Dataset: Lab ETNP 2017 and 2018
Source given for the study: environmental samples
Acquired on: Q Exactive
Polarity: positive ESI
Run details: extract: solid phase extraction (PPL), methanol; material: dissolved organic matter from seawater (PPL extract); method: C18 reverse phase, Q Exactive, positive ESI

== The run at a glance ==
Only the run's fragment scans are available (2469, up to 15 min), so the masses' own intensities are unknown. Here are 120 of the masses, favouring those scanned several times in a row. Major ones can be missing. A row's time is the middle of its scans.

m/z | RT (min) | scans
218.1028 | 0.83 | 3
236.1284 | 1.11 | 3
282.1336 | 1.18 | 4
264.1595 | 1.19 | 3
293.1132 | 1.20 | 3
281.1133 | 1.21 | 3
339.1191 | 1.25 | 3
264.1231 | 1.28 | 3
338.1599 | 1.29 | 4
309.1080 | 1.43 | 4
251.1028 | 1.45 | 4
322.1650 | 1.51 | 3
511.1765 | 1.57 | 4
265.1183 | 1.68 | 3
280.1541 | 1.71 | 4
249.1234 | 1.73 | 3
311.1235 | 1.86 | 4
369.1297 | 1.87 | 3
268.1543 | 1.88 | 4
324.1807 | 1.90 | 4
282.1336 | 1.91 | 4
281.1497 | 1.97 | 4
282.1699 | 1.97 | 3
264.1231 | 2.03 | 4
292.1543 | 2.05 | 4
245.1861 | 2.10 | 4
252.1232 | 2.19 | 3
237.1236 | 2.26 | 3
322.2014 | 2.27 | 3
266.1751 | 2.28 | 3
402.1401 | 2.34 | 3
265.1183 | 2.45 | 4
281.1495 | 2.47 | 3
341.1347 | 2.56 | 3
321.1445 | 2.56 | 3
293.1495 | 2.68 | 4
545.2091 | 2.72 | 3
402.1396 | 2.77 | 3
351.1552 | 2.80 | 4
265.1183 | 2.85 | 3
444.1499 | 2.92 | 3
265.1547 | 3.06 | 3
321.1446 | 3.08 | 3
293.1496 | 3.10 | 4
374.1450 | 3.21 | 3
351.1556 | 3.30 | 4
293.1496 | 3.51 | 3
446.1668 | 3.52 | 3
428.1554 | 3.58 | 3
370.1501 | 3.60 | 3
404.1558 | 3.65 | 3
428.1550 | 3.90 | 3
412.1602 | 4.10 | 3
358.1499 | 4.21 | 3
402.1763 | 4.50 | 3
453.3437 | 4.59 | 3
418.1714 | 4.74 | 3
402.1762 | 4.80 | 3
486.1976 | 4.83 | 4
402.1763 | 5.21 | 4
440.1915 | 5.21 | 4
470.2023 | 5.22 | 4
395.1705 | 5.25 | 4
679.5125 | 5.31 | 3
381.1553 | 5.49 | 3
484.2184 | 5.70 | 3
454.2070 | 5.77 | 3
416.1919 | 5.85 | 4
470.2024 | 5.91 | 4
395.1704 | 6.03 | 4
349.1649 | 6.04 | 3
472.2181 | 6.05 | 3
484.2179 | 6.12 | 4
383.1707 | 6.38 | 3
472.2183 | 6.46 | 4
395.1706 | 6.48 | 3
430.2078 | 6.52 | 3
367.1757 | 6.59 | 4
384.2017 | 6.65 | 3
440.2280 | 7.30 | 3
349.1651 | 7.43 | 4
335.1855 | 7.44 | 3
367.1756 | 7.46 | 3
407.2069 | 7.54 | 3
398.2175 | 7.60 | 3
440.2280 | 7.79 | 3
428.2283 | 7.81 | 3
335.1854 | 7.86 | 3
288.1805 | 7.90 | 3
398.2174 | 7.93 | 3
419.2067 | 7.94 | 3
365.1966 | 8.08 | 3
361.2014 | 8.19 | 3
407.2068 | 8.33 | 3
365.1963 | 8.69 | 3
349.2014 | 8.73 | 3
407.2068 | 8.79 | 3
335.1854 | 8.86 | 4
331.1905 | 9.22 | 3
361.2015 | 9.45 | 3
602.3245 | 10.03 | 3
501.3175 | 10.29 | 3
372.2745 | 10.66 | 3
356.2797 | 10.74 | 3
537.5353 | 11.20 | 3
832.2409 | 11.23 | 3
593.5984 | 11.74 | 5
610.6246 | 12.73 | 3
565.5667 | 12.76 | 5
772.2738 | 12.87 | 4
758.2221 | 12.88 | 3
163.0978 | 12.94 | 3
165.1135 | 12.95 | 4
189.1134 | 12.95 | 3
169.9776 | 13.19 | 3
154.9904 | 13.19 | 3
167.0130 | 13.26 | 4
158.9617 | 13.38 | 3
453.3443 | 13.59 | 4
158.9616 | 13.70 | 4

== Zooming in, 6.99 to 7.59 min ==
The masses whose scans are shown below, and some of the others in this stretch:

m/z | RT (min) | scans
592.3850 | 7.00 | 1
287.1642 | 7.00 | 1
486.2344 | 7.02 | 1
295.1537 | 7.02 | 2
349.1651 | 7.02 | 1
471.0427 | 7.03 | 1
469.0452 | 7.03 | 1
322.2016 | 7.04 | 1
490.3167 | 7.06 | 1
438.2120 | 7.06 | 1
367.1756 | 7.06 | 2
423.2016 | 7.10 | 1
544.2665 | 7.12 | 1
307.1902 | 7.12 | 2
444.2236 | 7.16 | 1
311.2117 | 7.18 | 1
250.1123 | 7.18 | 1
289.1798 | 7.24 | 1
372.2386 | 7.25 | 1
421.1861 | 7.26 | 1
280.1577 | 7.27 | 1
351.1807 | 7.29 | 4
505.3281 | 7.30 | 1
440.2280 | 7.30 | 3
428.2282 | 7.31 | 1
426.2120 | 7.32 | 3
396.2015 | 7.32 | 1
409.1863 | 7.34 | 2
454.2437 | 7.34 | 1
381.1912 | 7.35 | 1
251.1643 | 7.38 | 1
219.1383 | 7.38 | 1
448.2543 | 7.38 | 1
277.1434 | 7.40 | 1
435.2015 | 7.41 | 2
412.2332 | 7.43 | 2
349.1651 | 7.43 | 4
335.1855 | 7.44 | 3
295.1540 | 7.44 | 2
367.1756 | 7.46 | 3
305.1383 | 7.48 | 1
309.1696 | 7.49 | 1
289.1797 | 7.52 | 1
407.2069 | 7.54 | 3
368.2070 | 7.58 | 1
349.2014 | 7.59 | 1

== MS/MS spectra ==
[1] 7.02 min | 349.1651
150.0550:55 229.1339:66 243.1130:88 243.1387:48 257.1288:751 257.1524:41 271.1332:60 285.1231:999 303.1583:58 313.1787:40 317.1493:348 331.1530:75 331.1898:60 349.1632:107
Best ion formula, uncertain: C19H25O6+. Some main peaks are unassigned, so the spectrum may be mixed.

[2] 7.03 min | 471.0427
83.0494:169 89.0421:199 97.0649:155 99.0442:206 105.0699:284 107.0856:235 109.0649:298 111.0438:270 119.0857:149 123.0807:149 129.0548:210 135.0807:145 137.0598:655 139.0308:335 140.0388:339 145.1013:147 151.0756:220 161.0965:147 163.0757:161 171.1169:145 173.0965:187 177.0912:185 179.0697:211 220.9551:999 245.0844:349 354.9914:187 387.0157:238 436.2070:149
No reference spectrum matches. No formula scored well. By mass alone: 171.1169 C13H15+, 151.0756 C9H11O2+, 145.1013 C11H13+, 135.0807 C9H11O+, 129.0548 C6H9O3+, 123.0807 C8H11O+, 119.0857 C9H11+, 111.0438 C6H7O2+, 109.0649 C7H9O+, 107.0856 C8H11+, 105.0699 C8H9+, 99.0442 C5H7O2+, 97.0649 C6H9O+, 83.0494 C5H7O+.

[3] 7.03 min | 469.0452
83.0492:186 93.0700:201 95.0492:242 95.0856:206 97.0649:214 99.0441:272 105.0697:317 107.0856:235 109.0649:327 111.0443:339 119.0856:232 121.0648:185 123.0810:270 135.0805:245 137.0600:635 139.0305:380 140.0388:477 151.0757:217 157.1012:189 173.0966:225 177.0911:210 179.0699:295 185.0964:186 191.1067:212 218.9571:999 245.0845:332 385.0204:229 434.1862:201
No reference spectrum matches. No formula scored well. By mass alone: 157.1012 C12H13+, 151.0757 C9H11O2+, 137.0600 C8H9O2+, 135.0805 C9H11O+, 123.0810 C8H11O+, 121.0648 C8H9O+, 119.0856 C9H11+, 111.0443 C6H7O2+, 109.0649 C7H9O+, 107.0856 C8H11+, 105.0697 C8H9+, 99.0441 C5H7O2+, 97.0649 C6H9O+, 95.0856 C7H11+, 95.0492 C6H7O+, 93.0700 C7H9+, 83.0492 C5H7O+.

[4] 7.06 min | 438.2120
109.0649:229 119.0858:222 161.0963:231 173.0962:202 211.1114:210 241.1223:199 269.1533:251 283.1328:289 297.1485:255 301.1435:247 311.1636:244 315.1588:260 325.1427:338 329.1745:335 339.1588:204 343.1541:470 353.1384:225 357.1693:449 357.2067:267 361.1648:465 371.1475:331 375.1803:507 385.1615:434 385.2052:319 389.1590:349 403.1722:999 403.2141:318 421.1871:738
Ion C22H32NO8+, likely [M+NH4]+ of C22H28O8; structure open.
Peak assignments:
- 421.1871 C22H29O8+ (loss of NH3)
- 389.1590 C21H25O7+
- 375.1803 C21H27O6+ (loss of CH5NO2)
- 371.1475 C21H23O6+
- 361.1648 C20H25O6+ (loss of C2H7NO2)
- 357.1693 C21H25O5+
- 353.1384 C21H21O5+
- 343.1541 C20H23O5+
- 339.1588 C21H23O4+
- 329.1745 C20H25O4+
- 325.1427 C20H21O4+
- 315.1588 C19H23O4+
- 311.1636 C20H23O3+
- 301.1435 C18H21O4+
- 297.1485 C19H21O3+
- 269.1533 C18H21O2+
- 241.1223 C16H17O2+
- 211.1114 C15H15O+
- 173.0962 C12H13O+
- 161.0963 C11H13O+
- 119.0858 C9H11+
- 109.0649 C7H9O+

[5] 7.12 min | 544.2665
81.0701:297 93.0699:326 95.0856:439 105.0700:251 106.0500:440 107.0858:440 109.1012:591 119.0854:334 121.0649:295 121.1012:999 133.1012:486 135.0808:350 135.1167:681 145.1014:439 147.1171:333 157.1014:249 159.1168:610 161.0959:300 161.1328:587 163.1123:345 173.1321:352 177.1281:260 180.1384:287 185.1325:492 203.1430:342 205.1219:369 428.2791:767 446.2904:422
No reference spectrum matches. Tentative formulas, best first: C26H43NO9P+ 0.51. Top candidate: [M+H]+ of C26H42NO9P. Under C26H43NO9P+: peaks explained: 446.2904 C26H40NO5+, 205.1219 C13H17O2+, 203.1430 C14H19O+, 185.1325 C14H17+, 180.1384 C11H18NO+, 177.1281 C12H17O+, 173.1321 C13H17+, 163.1123 C11H15O+, 161.1328 C12H17+, 161.0959 C11H13O+, 159.1168 C12H15+, 157.1014 C12H13+, 147.1171 C11H15+, 145.1014 C11H13+, 135.1167 C10H15+, 135.0808 C9H11O+, 133.1012 C10H13+, 121.1012 C9H13+, 121.0649 C8H9O+, 119.0854 C9H11+, 109.1012 C8H13+, 107.0858 C8H11+, 106.0500 C3H8NO3+, 105.0700 C8H9+, 95.0856 C7H11+, 93.0699 C7H9+, 81.0701 C6H9+. Mass differences fit H3PO4 to 446.2904.

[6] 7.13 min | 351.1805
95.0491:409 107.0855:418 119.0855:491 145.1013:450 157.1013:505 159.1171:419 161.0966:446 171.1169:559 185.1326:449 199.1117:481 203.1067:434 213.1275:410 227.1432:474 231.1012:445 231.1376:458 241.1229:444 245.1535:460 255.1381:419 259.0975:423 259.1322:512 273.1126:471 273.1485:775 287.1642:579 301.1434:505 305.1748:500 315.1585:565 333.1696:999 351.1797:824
The ion is C19H27O6+. This scan alone may not settle the call.
Peak assignments:
- 351.1797 precursor
- 333.1696 C19H25O5+ (loss of H2O)
- 315.1585 C19H23O4+ (loss of 2 H2O)
- 305.1748 C18H25O4+ (loss of CH2O2)
- 301.1434 C18H21O4+
- 287.1642 C18H23O3+ (loss of CH2O2 + H2O)
- 273.1485 C17H21O3+ (loss of C2H6O3)
- 273.1126 C16H17O4+
- 259.1322 C16H19O3+ (loss of C3H8O3)
- 255.1381 C17H19O2+
- 245.1535 C16H21O2+
- 241.1229 C16H17O2+
- 231.1376 C15H19O2+
- 231.1012 C14H15O3+
- 227.1432 C16H19O+
- 213.1275 C15H17O+
- 203.1067 C13H15O2+
- 199.1117 C14H15O+
- 185.1326 C14H17+
- 171.1169 C13H15+
- 161.0966 C11H13O+
- 159.1171 C12H15+
- 157.1013 C12H13+
- 145.1013 C11H13+
- 119.0855 C9H11+
- 107.0855 C8H11+
- 95.0491 C6H7O+

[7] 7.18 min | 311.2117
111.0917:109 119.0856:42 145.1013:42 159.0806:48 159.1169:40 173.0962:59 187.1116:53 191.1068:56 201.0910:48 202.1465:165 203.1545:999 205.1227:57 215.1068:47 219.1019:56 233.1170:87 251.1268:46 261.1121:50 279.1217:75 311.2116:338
The ion is C20H27N2O+.
Peak assignments:
- 311.2116 precursor
- 203.1545 C13H19N2+
- 202.1465 C13H18N2+•
- 187.1116 C13H15O+
- 173.0962 C12H13O+
- 159.1169 C12H15+
- 159.0806 C11H11O+
- 145.1013 C11H13+
- 119.0856 C9H11+
- 111.0917 C6H11N2+

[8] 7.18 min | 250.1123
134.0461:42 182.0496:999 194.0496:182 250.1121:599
Tentatively N-(3-methylbut-2-enyl)-2-methylsulfanyl-7H-purin-6-amine, CSc1nc(NCC=C(C)C)c2[nH]cnc2n1 (C11H15N5S, [M+H]+).
Peak assignments:
- 250.1121 precursor
- 194.0496 C7H8N5S+ (loss of C4H8)
- 182.0496 C6H8N5S+ (loss of C5H8)
- 134.0461 C5H4N5+
Candidates for C11H15N5S [M+H]+, with the chance of each:
- N-(3-methylbut-2-enyl)-2-methylsulfanyl-7H-purin-6-amine, CSc1nc(NCC=C(C)C)c2[nH]cnc2n1 (0.60)
- something else (0.40)

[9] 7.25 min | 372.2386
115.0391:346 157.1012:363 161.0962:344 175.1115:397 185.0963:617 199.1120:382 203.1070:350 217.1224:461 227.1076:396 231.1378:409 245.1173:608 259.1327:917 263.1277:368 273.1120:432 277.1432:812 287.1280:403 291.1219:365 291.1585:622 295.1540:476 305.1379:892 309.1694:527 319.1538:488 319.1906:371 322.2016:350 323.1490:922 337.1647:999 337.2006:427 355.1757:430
The ion is C19H34NO6+. This scan alone may not settle the call.
Peak assignments:
- 337.2006 C19H29O5+ (loss of H2O + NH3)
- 322.2016 C18H28NO4+
- 319.1906 C19H27O4+ (loss of 2 H2O + NH3)
- 309.1694 C17H25O5+
- 295.1540 C16H23O5+
- 291.1585 C17H23O4+
- 277.1432 C16H21O4+
- 259.1327 C16H19O3+
- 203.1070 C13H15O2+
- 199.1120 C14H15O+
- 185.0963 C13H13O+
- 175.1115 C12H15O+
- 161.0962 C11H13O+
- 157.1012 C12H13+
- 115.0391 C5H7O3+

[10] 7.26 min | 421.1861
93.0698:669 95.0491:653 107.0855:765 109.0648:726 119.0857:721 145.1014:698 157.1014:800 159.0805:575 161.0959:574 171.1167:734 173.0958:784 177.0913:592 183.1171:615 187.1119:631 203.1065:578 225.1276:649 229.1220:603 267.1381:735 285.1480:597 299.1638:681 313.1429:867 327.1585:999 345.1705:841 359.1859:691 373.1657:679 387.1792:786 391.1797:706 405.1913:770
Ion C22H29O8+, likely [M+H]+ of C22H28O8; structure open.
Peak assignments:
- 373.1657 C21H25O6+ (loss of CH4O2)
- 359.1859 C21H27O5+ (loss of CH2O3)
- 345.1705 C20H25O5+ (loss of C2H4O3)
- 327.1585 C20H23O4+ (loss of C2H6O4)
- 313.1429 C19H21O4+
- 299.1638 C19H23O3+
- 285.1480 C18H21O3+
- 267.1381 C18H19O2+
- 229.1220 C15H17O2+
- 225.1276 C16H17O+
- 203.1065 C13H15O2+
- 187.1119 C13H15O+
- 183.1171 C14H15+
- 177.0913 C11H13O2+
- 173.0958 C12H13O+
- 171.1167 C13H15+
- 161.0959 C11H13O+
- 159.0805 C11H11O+
- 157.1014 C12H13+
- 145.1014 C11H13+
- 119.0857 C9H11+
- 109.0648 C7H9O+
- 107.0855 C8H11+
- 95.0491 C6H7O+
- 93.0698 C7H9+

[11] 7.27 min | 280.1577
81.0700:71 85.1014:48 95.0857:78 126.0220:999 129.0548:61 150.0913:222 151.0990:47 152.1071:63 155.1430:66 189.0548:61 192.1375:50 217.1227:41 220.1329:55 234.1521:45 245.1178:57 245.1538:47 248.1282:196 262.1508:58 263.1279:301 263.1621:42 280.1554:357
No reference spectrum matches. No formula scored well. By mass alone: 155.1430 C10H19O+, 95.0857 C7H11+, 81.0700 C6H9+.

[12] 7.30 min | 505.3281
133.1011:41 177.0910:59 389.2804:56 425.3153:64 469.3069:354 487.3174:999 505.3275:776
Ion C28H45N2O6+, likely [M+H]+ of C28H44N2O6; structure open.
Peak assignments:
- 505.3275 precursor
- 487.3174 C28H43N2O5+ (loss of H2O)
- 469.3069 C28H41N2O4+ (loss of 2 H2O)
- 425.3153 C27H41N2O2+ (loss of CH4O4)
- 389.2804 C23H37N2O3+
- 177.0910 C11H13O2+
- 133.1011 C10H13+

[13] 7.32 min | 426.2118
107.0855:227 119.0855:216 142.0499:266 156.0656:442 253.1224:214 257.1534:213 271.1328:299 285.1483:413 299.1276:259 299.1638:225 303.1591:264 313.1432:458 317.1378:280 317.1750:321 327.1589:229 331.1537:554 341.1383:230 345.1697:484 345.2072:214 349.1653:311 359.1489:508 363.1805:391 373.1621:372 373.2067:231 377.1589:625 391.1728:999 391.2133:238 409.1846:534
The ion is C21H32NO8+.
Peak assignments:
- 409.1846 C21H29O8+ (loss of NH3)
- 377.1589 C20H25O7+
- 363.1805 C20H27O6+ (loss of CH5NO2)
- 359.1489 C20H23O6+
- 349.1653 C19H25O6+ (loss of C2H7NO2)
- 345.1697 C20H25O5+
- 341.1383 C20H21O5+
- 331.1537 C19H23O5+
- 327.1589 C20H23O4+
- 317.1750 C19H25O4+
- 317.1378 C18H21O5+
- 313.1432 C19H21O4+
- 303.1591 C18H23O4+
- 299.1638 C19H23O3+
- 299.1276 C18H19O4+
- 285.1483 C18H21O3+
- 257.1534 C17H21O2+
- 156.0656 C7H10NO3+
- 119.0855 C9H11+
- 107.0855 C8H11+

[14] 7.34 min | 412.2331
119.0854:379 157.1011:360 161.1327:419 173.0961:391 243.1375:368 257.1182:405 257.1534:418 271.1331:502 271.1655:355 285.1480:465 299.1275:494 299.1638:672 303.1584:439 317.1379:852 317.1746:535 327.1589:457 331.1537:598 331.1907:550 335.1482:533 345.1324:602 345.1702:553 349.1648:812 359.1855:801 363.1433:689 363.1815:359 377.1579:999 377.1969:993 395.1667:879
The ion is C21H34NO7+.
Peak assignments:
- 377.1969 C21H29O6+ (loss of H2O + NH3)
- 363.1815 C20H27O6+
- 359.1855 C21H27O5+ (loss of 2 H2O + NH3)
- 349.1648 C19H25O6+
- 345.1702 C20H25O5+
- 335.1482 C18H23O6+
- 331.1907 C20H27O4+
- 331.1537 C19H23O5+
- 327.1589 C20H23O4+
- 317.1746 C19H25O4+
- 317.1379 C18H21O5+
- 303.1584 C18H23O4+
- 299.1638 C19H23O3+
- 299.1275 C18H19O4+
- 285.1480 C18H21O3+
- 173.0961 C12H13O+
- 161.1327 C12H17+
- 157.1011 C12H13+
- 119.0854 C9H11+

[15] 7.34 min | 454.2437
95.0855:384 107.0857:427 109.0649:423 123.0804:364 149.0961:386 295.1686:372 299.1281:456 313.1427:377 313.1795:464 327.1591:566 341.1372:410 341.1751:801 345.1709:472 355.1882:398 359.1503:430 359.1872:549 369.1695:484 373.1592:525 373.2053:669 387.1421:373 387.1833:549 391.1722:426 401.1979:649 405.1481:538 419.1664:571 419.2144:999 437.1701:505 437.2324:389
Ion C23H36NO8+, likely [M+NH4]+ of C23H32O8; structure open.

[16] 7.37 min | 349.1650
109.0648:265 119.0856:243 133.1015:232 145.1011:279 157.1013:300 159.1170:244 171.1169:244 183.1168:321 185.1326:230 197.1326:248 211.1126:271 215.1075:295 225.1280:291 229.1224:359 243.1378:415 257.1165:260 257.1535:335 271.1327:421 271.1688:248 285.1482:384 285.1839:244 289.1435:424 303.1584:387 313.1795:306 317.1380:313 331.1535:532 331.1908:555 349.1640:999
The ion is C19H25O6+.
Peak assignments:
- 349.1640 precursor
- 331.1535 C19H23O5+ (loss of H2O)
- 317.1380 C18H21O5+ (loss of CH4O)
- 303.1584 C18H23O4+ (loss of CH2O2)
- 289.1435 C17H21O4+ (loss of C2H4O2)
- 285.1482 C18H21O3+ (loss of CH2O2 + H2O)
- 271.1688 C18H23O2+ (loss of CH2O4)
- 271.1327 C17H19O3+ (loss of C2H6O3)
- 257.1535 C17H21O2+ (loss of C2H4O4)
- 257.1165 C16H17O3+ (loss of C3H8O3)
- 243.1378 C16H19O2+
- 229.1224 C15H17O2+
- 225.1280 C16H17O+
- 215.1075 C14H15O2+
- 211.1126 C15H15O+
- 197.1326 C15H17+
- 185.1326 C14H17+
- 183.1168 C14H15+
- 171.1169 C13H15+
- 159.1170 C12H15+
- 157.1013 C12H13+
- 145.1011 C11H13+
- 133.1015 C10H13+
- 119.0856 C9H11+
- 109.0648 C7H9O+

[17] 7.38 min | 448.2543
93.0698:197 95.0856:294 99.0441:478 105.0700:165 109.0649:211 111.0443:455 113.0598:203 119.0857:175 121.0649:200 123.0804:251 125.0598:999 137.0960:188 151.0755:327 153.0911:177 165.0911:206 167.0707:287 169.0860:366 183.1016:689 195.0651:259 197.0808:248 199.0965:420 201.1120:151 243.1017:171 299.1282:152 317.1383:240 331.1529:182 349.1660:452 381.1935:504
Ion C21H38NO9+, likely [M+NH4]+ of C21H34O9; structure open.
Peak assignments:
- 349.1660 C19H25O6+
- 331.1529 C19H23O5+
- 317.1383 C18H21O5+
- 243.1017 C15H15O3+
- 201.1120 C10H17O4+
- 199.0965 C10H15O4+
- 197.0808 C10H13O4+
- 195.0651 C10H11O4+
- 183.1016 C10H15O3+
- 169.0860 C9H13O3+
- 167.0707 C9H11O3+
- 165.0911 C10H13O2+
- 153.0911 C9H13O2+
- 151.0755 C9H11O2+
- 137.0960 C9H13O+
- 125.0598 C7H9O2+
- 123.0804 C8H11O+
- 121.0649 C8H9O+
- 119.0857 C9H11+
- 113.0598 C6H9O2+
- 111.0443 C6H7O2+
- 109.0649 C7H9O+
- 105.0700 C8H9+
- 99.0441 C5H7O2+
- 95.0856 C7H11+
- 93.0698 C7H9+

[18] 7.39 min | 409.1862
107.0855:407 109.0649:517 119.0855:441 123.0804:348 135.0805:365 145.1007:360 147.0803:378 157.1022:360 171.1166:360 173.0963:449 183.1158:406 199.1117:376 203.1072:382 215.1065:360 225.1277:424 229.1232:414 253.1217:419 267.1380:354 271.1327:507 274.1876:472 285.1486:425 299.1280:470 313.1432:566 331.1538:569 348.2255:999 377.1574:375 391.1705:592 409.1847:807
Ion C21H29O8+, likely [M+H]+ of C21H28O8; structure open.
Peak assignments:
- 409.1847 precursor
- 331.1538 C19H23O5+ (loss of C2H6O3)
- 313.1432 C19H21O4+
- 299.1280 C18H19O4+
- 285.1486 C18H21O3+
- 271.1327 C17H19O3+
- 267.1380 C18H19O2+
- 229.1232 C15H17O2+
- 225.1277 C16H17O+
- 215.1065 C14H15O2+
- 203.1072 C13H15O2+
- 199.1117 C14H15O+
- 173.0963 C12H13O+
- 171.1166 C13H15+
- 157.1022 C12H13+
- 147.0803 C10H11O+
- 145.1007 C11H13+
- 135.0805 C9H11O+
- 123.0804 C8H11O+
- 119.0855 C9H11+
- 109.0649 C7H9O+
- 107.0855 C8H11+

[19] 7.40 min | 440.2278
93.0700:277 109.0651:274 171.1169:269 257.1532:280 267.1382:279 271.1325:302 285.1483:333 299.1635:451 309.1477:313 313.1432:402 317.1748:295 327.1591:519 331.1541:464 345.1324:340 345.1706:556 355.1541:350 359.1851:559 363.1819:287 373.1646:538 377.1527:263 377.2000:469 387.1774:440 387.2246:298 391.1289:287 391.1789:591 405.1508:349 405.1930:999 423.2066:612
The ion is C22H34NO8+.
Peak assignments:
- 387.2246 C19H33NO7+•
- 373.1646 C21H25O6+
- 359.1851 C21H27O5+
- 355.1541 C21H23O5+
- 345.1706 C20H25O5+
- 345.1324 C19H21O6+
- 331.1541 C19H23O5+
- 327.1591 C20H23O4+
- 317.1748 C19H25O4+
- 313.1432 C19H21O4+
- 309.1477 C20H21O3+
- 299.1635 C19H23O3+
- 257.1532 C17H21O2+
- 171.1169 C13H15+
- 109.0651 C7H9O+
- 93.0700 C7H9+

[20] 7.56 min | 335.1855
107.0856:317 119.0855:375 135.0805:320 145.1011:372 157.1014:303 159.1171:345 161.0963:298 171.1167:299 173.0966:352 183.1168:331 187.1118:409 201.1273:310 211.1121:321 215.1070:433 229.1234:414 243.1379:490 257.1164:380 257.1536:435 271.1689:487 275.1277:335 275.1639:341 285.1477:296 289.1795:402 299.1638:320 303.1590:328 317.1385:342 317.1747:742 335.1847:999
The ion is C19H27O5+.
Peak assignments:
- 335.1847 precursor
- 317.1747 C19H25O4+ (loss of H2O)
- 303.1590 C18H23O4+ (loss of CH4O)
- 299.1638 C19H23O3+ (loss of 2 H2O)
- 289.1795 C18H25O3+ (loss of CH2O2)
- 285.1477 C18H21O3+
- 275.1639 C17H23O3+ (loss of C2H4O2)
- 275.1277 C16H19O4+ (loss of C3H8O)
- 271.1689 C18H23O2+ (loss of CH2O2 + H2O)
- 257.1536 C17H21O2+ (loss of C2H6O3)
- 257.1164 C16H17O3+
- 243.1379 C16H19O2+ (loss of C3H8O3)
- 215.1070 C14H15O2+
- 201.1273 C14H17O+
- 187.1118 C13H15O+
- 183.1168 C14H15+
- 173.0966 C12H13O+
- 171.1167 C13H15+
- 161.0963 C11H13O+
- 159.1171 C12H15+
- 157.1014 C12H13+
- 145.1011 C11H13+
- 135.0805 C9H11O+
- 119.0855 C9H11+
- 107.0856 C8H11+

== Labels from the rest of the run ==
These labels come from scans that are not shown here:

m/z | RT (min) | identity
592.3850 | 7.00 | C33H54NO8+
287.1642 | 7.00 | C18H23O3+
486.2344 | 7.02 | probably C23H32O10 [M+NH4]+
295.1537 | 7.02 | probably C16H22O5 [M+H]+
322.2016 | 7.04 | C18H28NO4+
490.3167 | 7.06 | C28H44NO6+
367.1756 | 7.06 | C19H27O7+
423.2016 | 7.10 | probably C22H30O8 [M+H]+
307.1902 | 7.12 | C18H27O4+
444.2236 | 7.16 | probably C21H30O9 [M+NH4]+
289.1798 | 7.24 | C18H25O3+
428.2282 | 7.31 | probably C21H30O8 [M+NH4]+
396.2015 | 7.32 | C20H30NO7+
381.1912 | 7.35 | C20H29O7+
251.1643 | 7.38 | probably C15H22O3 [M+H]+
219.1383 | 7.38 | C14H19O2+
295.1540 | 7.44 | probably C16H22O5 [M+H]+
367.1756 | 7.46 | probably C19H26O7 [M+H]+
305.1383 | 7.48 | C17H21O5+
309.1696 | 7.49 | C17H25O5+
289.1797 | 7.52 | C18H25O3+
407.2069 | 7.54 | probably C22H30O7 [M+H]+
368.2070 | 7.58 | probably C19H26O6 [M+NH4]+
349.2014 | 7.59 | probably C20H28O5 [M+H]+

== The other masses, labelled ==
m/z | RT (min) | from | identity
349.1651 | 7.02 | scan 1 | tentatively C19H25O6+ (the spectrum may be mixed)
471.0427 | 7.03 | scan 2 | unknown
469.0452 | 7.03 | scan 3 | unknown
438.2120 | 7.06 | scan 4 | probably C22H28O8 [M+NH4]+
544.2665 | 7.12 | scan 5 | unknown
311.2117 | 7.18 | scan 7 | C20H27N2O+
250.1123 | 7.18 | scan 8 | tentatively N-(3-methylbut-2-enyl)-2-methylsulfanyl-7H-purin-6-amine, C11H15N5S [M+H]+
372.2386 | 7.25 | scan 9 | probably C19H34NO6+
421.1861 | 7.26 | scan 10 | probably C22H28O8 [M+H]+
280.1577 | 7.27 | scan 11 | unknown
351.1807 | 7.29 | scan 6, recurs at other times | probably C19H27O6+ (perhaps background, or a peak's tail)
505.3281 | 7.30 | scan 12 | probably C28H44N2O6 [M+H]+
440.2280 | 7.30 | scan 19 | C22H34NO8+
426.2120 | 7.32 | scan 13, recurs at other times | C21H32NO8+ (perhaps background, or a peak's tail)
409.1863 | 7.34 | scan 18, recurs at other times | probably C21H28O8 [M+H]+ (perhaps background, or a peak's tail)
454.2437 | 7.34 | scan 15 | probably C23H32O8 [M+NH4]+
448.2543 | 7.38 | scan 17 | probably C21H34O9 [M+NH4]+
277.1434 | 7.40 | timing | probably [M+H-H2O]+ of the molecule that gives 295.1540 (C16H22O5)
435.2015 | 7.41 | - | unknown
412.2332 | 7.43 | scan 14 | C21H34NO7+
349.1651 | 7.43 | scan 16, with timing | probably [M+H-H2O]+ of the molecule that gives 367.1756 (C19H26O7)
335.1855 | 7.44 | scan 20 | C19H27O5+

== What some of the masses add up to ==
- At 7.44 min, 2 masses probably come from one molecule, C16H22O5: 295.1540 [M+H]+ and 277.1434 [M+H-H2O]+.
- At 7.46 min, 2 masses probably come from one molecule, C19H26O7: 367.1756 [M+H]+ and 349.1651 [M+H-H2O]+.